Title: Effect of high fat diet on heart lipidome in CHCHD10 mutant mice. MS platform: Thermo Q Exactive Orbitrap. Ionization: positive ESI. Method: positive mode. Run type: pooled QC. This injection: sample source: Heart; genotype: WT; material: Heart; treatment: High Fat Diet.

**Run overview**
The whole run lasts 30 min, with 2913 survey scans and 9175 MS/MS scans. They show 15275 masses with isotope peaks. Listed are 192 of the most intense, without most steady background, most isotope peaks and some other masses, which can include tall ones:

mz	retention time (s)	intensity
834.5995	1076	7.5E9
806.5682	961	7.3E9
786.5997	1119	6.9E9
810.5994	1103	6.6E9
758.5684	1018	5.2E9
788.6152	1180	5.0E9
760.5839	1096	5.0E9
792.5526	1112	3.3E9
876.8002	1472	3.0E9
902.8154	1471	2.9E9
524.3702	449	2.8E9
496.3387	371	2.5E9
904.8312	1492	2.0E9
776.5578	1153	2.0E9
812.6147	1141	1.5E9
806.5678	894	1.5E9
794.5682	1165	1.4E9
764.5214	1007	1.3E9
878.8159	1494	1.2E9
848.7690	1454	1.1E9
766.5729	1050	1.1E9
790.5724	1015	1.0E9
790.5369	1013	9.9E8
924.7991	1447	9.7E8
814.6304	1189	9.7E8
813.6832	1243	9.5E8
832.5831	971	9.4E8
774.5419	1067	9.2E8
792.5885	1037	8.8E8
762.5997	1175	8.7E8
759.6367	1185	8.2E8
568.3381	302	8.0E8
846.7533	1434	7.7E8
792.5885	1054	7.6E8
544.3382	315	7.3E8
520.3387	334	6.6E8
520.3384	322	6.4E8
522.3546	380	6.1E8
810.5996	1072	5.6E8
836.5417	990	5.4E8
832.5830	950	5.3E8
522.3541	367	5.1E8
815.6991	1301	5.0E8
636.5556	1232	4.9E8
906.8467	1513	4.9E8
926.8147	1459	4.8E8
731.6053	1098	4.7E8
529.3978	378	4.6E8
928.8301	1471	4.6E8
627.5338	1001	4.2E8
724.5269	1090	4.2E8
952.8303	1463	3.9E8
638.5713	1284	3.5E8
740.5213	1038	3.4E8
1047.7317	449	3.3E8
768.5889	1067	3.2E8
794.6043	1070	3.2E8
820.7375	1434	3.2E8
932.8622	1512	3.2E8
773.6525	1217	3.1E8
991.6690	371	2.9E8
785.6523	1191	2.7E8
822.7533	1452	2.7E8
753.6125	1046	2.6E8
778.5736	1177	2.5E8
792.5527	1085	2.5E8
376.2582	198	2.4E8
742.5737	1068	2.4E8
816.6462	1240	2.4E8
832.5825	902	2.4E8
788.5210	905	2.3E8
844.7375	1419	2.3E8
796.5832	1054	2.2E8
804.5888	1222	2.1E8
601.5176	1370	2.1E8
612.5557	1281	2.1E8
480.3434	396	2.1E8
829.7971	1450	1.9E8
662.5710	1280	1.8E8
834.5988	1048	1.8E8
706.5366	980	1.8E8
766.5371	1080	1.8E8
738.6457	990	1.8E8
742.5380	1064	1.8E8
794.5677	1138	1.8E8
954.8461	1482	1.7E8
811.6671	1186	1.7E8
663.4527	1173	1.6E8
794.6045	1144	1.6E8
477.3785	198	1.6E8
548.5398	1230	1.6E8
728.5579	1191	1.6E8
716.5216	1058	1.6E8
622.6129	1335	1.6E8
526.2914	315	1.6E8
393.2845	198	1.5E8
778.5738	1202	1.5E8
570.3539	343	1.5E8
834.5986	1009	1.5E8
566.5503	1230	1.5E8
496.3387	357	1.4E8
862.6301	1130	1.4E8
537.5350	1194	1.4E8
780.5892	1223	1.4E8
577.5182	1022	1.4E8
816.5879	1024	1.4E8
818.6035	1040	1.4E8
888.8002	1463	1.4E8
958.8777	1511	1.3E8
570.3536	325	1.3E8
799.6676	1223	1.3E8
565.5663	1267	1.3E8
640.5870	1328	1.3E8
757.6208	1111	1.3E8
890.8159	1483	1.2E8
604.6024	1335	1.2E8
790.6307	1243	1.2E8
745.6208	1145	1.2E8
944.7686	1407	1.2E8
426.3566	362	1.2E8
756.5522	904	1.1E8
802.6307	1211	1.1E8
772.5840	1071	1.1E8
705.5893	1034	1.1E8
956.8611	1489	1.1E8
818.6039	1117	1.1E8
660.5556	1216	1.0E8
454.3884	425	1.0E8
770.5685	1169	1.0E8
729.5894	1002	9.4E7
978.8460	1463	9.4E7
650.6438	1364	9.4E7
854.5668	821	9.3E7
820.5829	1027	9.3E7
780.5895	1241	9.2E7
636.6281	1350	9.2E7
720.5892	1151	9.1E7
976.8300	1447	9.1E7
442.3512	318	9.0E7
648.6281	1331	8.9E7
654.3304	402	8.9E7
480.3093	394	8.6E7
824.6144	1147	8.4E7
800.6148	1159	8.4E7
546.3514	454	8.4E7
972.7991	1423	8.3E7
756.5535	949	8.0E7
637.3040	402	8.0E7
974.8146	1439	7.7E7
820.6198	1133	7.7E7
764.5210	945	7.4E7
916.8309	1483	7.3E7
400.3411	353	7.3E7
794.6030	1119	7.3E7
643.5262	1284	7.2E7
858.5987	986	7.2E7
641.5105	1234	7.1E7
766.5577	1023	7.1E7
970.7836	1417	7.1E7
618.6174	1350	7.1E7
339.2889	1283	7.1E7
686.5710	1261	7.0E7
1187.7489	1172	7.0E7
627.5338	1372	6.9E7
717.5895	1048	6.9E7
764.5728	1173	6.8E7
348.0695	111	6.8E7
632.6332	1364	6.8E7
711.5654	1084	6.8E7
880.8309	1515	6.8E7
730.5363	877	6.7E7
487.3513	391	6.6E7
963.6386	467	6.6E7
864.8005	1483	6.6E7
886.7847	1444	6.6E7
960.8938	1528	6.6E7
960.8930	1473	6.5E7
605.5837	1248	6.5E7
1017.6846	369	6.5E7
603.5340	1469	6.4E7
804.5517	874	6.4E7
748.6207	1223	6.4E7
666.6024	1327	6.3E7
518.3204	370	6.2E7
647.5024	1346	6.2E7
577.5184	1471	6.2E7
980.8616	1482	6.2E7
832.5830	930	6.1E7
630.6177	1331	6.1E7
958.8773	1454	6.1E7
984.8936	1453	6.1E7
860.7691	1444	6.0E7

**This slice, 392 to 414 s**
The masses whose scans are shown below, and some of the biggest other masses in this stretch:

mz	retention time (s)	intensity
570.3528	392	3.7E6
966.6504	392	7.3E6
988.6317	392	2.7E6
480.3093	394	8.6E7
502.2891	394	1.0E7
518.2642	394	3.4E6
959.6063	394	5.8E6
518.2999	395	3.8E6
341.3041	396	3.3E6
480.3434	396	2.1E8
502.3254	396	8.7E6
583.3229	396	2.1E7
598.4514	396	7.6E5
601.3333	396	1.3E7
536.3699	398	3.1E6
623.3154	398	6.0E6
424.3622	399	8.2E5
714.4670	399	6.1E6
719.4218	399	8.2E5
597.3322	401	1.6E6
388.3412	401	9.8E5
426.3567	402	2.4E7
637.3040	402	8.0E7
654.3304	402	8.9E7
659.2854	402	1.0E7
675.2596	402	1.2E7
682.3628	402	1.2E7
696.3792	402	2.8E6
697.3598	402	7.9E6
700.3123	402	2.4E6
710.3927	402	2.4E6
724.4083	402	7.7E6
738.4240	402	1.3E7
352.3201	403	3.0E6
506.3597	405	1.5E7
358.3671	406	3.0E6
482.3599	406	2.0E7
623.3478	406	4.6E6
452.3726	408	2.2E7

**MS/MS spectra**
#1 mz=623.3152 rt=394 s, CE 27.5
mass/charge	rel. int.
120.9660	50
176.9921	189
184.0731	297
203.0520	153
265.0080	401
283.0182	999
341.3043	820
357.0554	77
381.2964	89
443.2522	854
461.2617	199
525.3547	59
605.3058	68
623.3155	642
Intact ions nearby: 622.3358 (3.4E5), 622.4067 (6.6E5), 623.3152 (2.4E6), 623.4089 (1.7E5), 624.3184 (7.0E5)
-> Composition C27H53NaO12P+; not identified further. Estimated probability 0.99.
Fragment ions:
176.9921 C3H7NaO5P+
203.0520 C6H12NaO6+
265.0080 C6H11NaO8P+
283.0182 C6H13NaO9P+
341.3043 C21H41O3+
357.0554 C9H19NaO11P+
381.2964 C21H42NaO4+
443.2522 C21H41NaO6P+ (loss of C6H12O6)
461.2617 C21H43NaO7P+ (loss of C6H10O5)
605.3058 C27H51NaO11P+ (loss of H2O)
623.3155 C27H53NaO12P+ precursor

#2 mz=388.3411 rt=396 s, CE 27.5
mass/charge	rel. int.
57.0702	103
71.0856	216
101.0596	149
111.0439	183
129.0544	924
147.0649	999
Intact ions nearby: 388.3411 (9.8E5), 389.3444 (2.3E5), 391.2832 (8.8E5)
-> Composition C22H46NO4+; not identified further. Estimated probability 1.00.
Fragment ions:
57.0702 C4H9+
71.0856 C5H11+
101.0596 C5H9O2+
111.0439 C6H7O2+
129.0544 C6H9O3+
147.0649 C6H11O4+

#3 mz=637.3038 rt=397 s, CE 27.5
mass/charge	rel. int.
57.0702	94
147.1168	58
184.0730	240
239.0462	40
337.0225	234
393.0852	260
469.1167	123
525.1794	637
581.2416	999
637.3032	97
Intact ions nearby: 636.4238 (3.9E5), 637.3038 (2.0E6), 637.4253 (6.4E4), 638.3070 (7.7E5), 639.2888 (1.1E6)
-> [M+H]+ of C33H50O8P2; best candidate, uncertain: CC(C)(C)c1ccc(OP2(=O)OCC3(CO2)COP(=O)(Oc2ccc(C(C)(C)C)cc2C(C)(C)C)OC3)c(C(C)(C)C)c1. Estimated probability 0.65.
Fragment ions:
57.0702 C4H9+
147.1168 C11H15+
239.0462 C11H12O4P+
337.0225 C11H15O8P2+
393.0852 C15H23O8P2+
469.1167 C21H27O8P2+ (loss of C12H24)
525.1794 C25H35O8P2+ (loss of C8H16)
581.2416 C29H43O8P2+ (loss of C4H8)
637.3032 C33H51O8P2+ precursor
Possible structures for C33H50O8P2 [M+H]+ (probability):
CC(C)(C)c1ccc(OP2(=O)OCC3(CO2)COP(=O)(Oc2ccc(C(C)(C)C)cc2C(C)(C)C)OC3)c(C(C)(C)C)c1, p=65%
none of these, p=35%

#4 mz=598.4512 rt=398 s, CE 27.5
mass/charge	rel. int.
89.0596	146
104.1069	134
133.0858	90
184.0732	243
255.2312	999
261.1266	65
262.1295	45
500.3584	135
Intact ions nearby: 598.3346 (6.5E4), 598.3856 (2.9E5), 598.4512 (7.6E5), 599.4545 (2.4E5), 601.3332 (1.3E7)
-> Tentatively CCCCCCCCCCCCCC(=O)OCCOCCOCCOCCOCCOCCOCCOCCO or a related isomer (C30H60O10, [M+NH4]+). Estimated probability 0.69.
Fragment ions:
89.0596 C4H9O2+
133.0858 C6H13O3+
255.2312 C16H31O2+
500.3584 C27H50NO7+

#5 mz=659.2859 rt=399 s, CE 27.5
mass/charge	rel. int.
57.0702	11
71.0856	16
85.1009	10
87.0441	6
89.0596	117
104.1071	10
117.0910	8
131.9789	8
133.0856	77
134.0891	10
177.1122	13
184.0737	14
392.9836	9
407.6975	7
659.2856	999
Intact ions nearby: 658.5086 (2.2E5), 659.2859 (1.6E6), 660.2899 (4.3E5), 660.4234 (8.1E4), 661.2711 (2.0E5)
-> Comes out with scan 3, and the two masses fit one molecule, C33H50O8P2, as [M+H]+ there and [M+Na]+ here. [M+Na]+ of C33H50O8P2; best candidate, uncertain: CC(C)(C)c1ccc(OP2(=O)OCC3(CO2)COP(=O)(Oc2ccc(C(C)(C)C)cc2C(C)(C)C)OC3)c(C(C)(C)C)c1. This ion alone may not settle the call. Estimated probability 0.60.
Fragment ions:
57.0702 C4H9+
71.0856 C5H11+
85.1009 C6H13+
87.0441 C4H7O2+
117.0910 C6H13O2+
659.2856 C33H50NaO8P2+ precursor

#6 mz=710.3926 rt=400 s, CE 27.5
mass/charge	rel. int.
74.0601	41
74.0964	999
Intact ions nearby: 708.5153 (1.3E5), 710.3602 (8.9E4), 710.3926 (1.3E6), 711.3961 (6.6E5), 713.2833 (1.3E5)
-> Fragments with one fitting formula: 74.0964 C4H12N+. Candidate ion formulas, none certain: C33H60NO15+ 0.27. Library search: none.

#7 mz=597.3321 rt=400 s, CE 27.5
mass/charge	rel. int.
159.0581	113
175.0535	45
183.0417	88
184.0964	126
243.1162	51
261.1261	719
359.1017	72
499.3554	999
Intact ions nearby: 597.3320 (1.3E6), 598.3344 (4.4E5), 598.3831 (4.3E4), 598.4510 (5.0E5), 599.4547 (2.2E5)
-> Tentatively hexadecanoyl-4'-phosphopantetheine, CCCCCCCCCCCCCCCC(=O)SCCNC(=O)CCNC(=O)C(O)C(C)(C)COP(=O)(O)O or a related isomer (C27H53N2O8PS, [M+H]+). Estimated probability 0.64.
Fragment ions:
159.0581 C6H11N2OS+
183.0417 C5H12O5P+
184.0964 C9H14NO3+
359.1017 C11H24N2O7PS+
499.3554 C27H51N2O4S+ (loss of H3PO4)

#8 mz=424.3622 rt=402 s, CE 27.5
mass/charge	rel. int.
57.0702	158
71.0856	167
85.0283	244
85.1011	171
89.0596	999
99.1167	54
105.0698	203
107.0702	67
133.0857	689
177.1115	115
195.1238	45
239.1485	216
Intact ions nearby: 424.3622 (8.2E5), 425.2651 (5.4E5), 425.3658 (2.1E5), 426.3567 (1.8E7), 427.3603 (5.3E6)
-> Likely Laureth-5, CCCCCCCCCCCCOCCOCCOCCOCCOCCO or a close isomer (C22H46O6, [M+NH4]+). Estimated probability 0.78.
Fragment ions:
57.0702 C4H9+
71.0856 C5H11+
85.0283 C4H5O2+
85.1011 C6H13+
99.1167 C7H15+
105.0698 C8H9+
107.0702 C4H11O3+
239.1485 C10H23O6+ (loss of C12H27N)

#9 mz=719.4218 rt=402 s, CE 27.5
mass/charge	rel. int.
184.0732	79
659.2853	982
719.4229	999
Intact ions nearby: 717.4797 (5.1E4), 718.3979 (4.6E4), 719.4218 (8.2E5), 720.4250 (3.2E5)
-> Best ion formula, uncertain: C40H60N2NaO8+. This ion alone may not settle the call.

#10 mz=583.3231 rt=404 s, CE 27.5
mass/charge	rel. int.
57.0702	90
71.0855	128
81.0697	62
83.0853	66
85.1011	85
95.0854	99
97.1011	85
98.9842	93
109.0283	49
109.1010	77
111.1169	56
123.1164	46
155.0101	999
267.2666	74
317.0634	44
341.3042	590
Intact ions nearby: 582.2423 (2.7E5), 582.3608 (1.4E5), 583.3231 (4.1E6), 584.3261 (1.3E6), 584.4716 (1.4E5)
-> Tentatively the lipid LPI 18:0 (C27H53O12P, [M+H-H2O]+). Estimated probability 0.66.
Fragment ions:
57.0702 C4H9+
71.0855 C5H11+
81.0697 C6H9+
83.0853 C6H11+
85.1011 C6H13+
95.0854 C7H11+
97.1011 C7H13+
98.9842 H4O4P+
109.0283 C6H5O2+
109.1010 C8H13+
111.1169 C8H15+
123.1164 C9H15+
155.0101 C3H8O5P+
317.0634 C9H18O10P+
341.3042 C21H41O3+

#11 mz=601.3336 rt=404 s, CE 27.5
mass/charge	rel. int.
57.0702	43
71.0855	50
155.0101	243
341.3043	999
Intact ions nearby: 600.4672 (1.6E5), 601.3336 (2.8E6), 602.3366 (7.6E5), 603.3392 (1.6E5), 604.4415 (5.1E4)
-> Probably LPI 18:0, C27H53O12P, as [M+H]+. Estimated probability 0.75.
Fragment ions:
57.0702 C4H9+
71.0855 C5H11+
155.0101 C3H8O5P+
341.3043 C21H41O3+

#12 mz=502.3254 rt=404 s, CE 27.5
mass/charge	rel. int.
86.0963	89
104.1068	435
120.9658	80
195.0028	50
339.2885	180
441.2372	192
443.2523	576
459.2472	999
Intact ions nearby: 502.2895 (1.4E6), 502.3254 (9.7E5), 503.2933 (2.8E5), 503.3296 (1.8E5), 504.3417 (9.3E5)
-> Composition C24H50NNaO6P+; not identified further. Estimated probability 0.99. Likely class: Glycerophospholipids. The spectrum may be mixed.
Fragment ions:
86.0963 C5H12N+
104.1068 C5H14NO+
195.0028 C3H9NaO6P+
339.2885 C21H39O3+
443.2523 C21H41NaO6P+ (loss of C3H9N)

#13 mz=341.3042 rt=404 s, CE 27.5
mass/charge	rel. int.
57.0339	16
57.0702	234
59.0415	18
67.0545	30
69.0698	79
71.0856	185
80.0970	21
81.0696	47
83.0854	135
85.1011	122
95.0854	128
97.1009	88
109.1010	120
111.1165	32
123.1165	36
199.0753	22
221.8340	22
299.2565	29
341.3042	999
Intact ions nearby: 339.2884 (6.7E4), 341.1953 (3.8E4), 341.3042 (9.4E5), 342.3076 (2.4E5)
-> Composition C21H41O3+; not identified further. Possibly formed in the source. Estimated probability 1.00.
Fragment ions:
57.0339 C3H5O+
57.0702 C4H9+
67.0545 C5H7+
69.0698 C5H9+
71.0856 C5H11+
81.0696 C6H9+
83.0854 C6H11+
85.1011 C6H13+
95.0854 C7H11+
97.1009 C7H13+
109.1010 C8H13+
111.1165 C8H15+
123.1165 C9H15+
299.2565 C18H35O3+ (loss of C3H6)
341.3042 C21H41O3+ precursor

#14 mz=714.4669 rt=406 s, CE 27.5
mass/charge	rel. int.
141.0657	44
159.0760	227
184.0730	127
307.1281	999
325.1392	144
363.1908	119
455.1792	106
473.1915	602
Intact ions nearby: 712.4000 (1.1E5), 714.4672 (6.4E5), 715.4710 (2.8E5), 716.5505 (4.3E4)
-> [M+NH4]+ of C40H60N2O8, probably Antioxidant 697, CC(C)(C)c1cc(CCC(=O)OCCNC(=O)C(=O)NCCOC(=O)CCc2cc(C(C)(C)C)c(O)c(C(C)(C)C)c2)cc(C(C)(C)C)c1O. Estimated probability 0.83.
Fragment ions:
141.0657 C6H9N2O2+
159.0760 C6H11N2O3+
307.1281 C15H19N2O5+
325.1392 C15H21N2O6+
363.1908 C19H27N2O5+
473.1915 C24H29N2O8+
Possible structures for C40H60N2O8 [M+NH4]+ (probability):
Antioxidant 697, CC(C)(C)c1cc(CCC(=O)OCCNC(=O)C(=O)NCCOC(=O)CCc2cc(C(C)(C)C)c(O)c(C(C)(C)C)c2)cc(C(C)(C)C)c1O, p=83%
none of these, p=17%

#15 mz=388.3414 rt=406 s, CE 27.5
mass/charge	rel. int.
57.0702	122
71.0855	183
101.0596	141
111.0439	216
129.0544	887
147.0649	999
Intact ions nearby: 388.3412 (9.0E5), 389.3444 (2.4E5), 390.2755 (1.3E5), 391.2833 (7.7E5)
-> Composition C22H46NO4+; not identified further. Estimated probability 1.00.
Fragment ions:
57.0702 C4H9+
71.0855 C5H11+
101.0596 C5H9O2+
111.0439 C6H7O2+
129.0544 C6H9O3+
147.0649 C6H11O4+

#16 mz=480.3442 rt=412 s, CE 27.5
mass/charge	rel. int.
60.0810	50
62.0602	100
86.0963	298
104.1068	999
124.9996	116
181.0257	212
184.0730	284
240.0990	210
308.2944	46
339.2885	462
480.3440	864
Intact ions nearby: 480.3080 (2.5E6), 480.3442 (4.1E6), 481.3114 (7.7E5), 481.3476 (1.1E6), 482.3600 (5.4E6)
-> Comes out with scan 12, and together they fit one molecule, C24H50NO6P, as [M+Na]+ there and [M+H]+ here. The ion is then C24H51NO6P+.
Fragment ions:
60.0810 C3H10N+
62.0602 C2H8NO+
86.0963 C5H12N+
104.1068 C5H14NO+
124.9996 C2H6O4P+
181.0257 C5H10O5P+
240.0990 C8H19NO5P+
308.2944 C20H38NO+
339.2885 C21H39O3+
480.3440 C24H51NO6P+ precursor

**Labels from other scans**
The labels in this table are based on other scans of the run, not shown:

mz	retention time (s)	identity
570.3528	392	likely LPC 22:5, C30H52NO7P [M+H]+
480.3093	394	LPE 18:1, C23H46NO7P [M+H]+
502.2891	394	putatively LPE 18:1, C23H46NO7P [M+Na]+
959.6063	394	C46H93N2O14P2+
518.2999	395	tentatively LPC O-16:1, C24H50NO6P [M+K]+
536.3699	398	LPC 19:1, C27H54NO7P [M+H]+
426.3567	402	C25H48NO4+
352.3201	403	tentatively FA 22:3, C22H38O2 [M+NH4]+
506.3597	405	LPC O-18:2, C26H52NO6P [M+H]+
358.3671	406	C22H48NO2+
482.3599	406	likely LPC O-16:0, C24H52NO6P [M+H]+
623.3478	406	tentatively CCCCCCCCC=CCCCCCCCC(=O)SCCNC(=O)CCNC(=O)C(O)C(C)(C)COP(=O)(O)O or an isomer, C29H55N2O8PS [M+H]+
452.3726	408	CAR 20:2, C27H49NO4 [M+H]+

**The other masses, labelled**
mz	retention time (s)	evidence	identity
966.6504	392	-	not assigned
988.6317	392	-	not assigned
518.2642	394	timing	probably [M+K]+ of the molecule that gives 480.3093 (LPE 18:1)
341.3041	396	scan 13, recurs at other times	C21H41O3+ (perhaps background, or a peak's tail)
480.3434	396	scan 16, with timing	probably [M+H]+ of the molecule that gives 518.2999 (tentatively LPC O-16:1)
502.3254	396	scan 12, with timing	probably [M+Na]+ of the molecule that gives 518.2999 (tentatively LPC O-16:1)
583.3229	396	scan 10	tentatively LPI 18:0, C27H53O12P [M+H-H2O]+
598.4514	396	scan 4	tentatively CCCCCCCCCCCCCC(=O)OCCOCCOCCOCCOCCOCCOCCOCCO or an isomer, C30H60O10 [M+NH4]+, usually a lab contaminant
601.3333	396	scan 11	likely LPI 18:0, C27H53O12P [M+H]+
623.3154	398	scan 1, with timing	probably [M+Na]+ of the molecule that gives 601.3333 (likely LPI 18:0)
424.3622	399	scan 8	likely Laureth-5 or an isomer, C22H46O6 [M+NH4]+, usually a lab contaminant
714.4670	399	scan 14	likely Antioxidant 697, C40H60N2O8 [M+NH4]+, usually a lab contaminant
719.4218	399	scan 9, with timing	probably [M+Na]+ of the molecule that gives 714.4670 (likely Antioxidant 697), usually a lab contaminant
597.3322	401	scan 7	tentatively hexadecanoyl-4'-phosphopantetheine or an isomer, C27H53N2O8PS [M+H]+
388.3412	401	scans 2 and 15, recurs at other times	C22H46NO4+ (perhaps background, or a peak's tail)
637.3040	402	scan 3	tentatively CC(C)(C)c1ccc(OP2(=O)OCC3(CO2)COP(=O)(Oc2ccc(C(C)(C)C)cc2C(C)(C)C)OC3)c(C(C)(C)C)c1, C33H50O8P2 [M+H]+, usually a lab contaminant
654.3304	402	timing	probably [M+NH4]+ of the molecule that gives 637.3040 (C33H50O8P2), usually a lab contaminant
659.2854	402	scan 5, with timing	probably [M+Na]+ of the molecule that gives 637.3040 (C33H50O8P2), usually a lab contaminant
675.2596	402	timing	probably [M+K]+ of the molecule that gives 637.3040 (C33H50O8P2), usually a lab contaminant
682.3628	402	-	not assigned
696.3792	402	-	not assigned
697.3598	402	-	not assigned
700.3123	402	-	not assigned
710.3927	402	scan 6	not assigned
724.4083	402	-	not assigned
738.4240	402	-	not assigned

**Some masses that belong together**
- At 394 s, 2 masses probably come from one molecule, LPE 18:1 (C23H46NO7P): 480.3093 [M+H]+ and 518.2642 [M+K]+.
- At 395 s, 3 masses probably come from one molecule, tentatively LPC O-16:1 (C24H50NO6P): 518.2999 [M+K]+, 480.3434 [M+H]+ and 502.3254 [M+Na]+.
- At 396 s, 2 masses probably come from one molecule, likely LPI 18:0 (C27H53O12P): 601.3333 [M+H]+ and 623.3154 [M+Na]+.
- At 399 s, 2 masses probably come from one molecule, likely Antioxidant 697 (C40H60N2O8), usually a lab contaminant: 714.4670 [M+NH4]+ and 719.4218 [M+Na]+.
- At 402 s, 4 masses probably come from one molecule, tentatively CC(C)(C)c1ccc(OP2(=O)OCC3(CO2)COP(=O)(Oc2ccc(C(C)(C)C)cc2C(C)(C)C)OC3)c(C(C)(C)C)c1 (C33H50O8P2), usually a lab contaminant: 637.3040 [M+H]+, 659.2854 [M+Na]+, 654.3304 [M+NH4]+ and 675.2596 [M+K]+.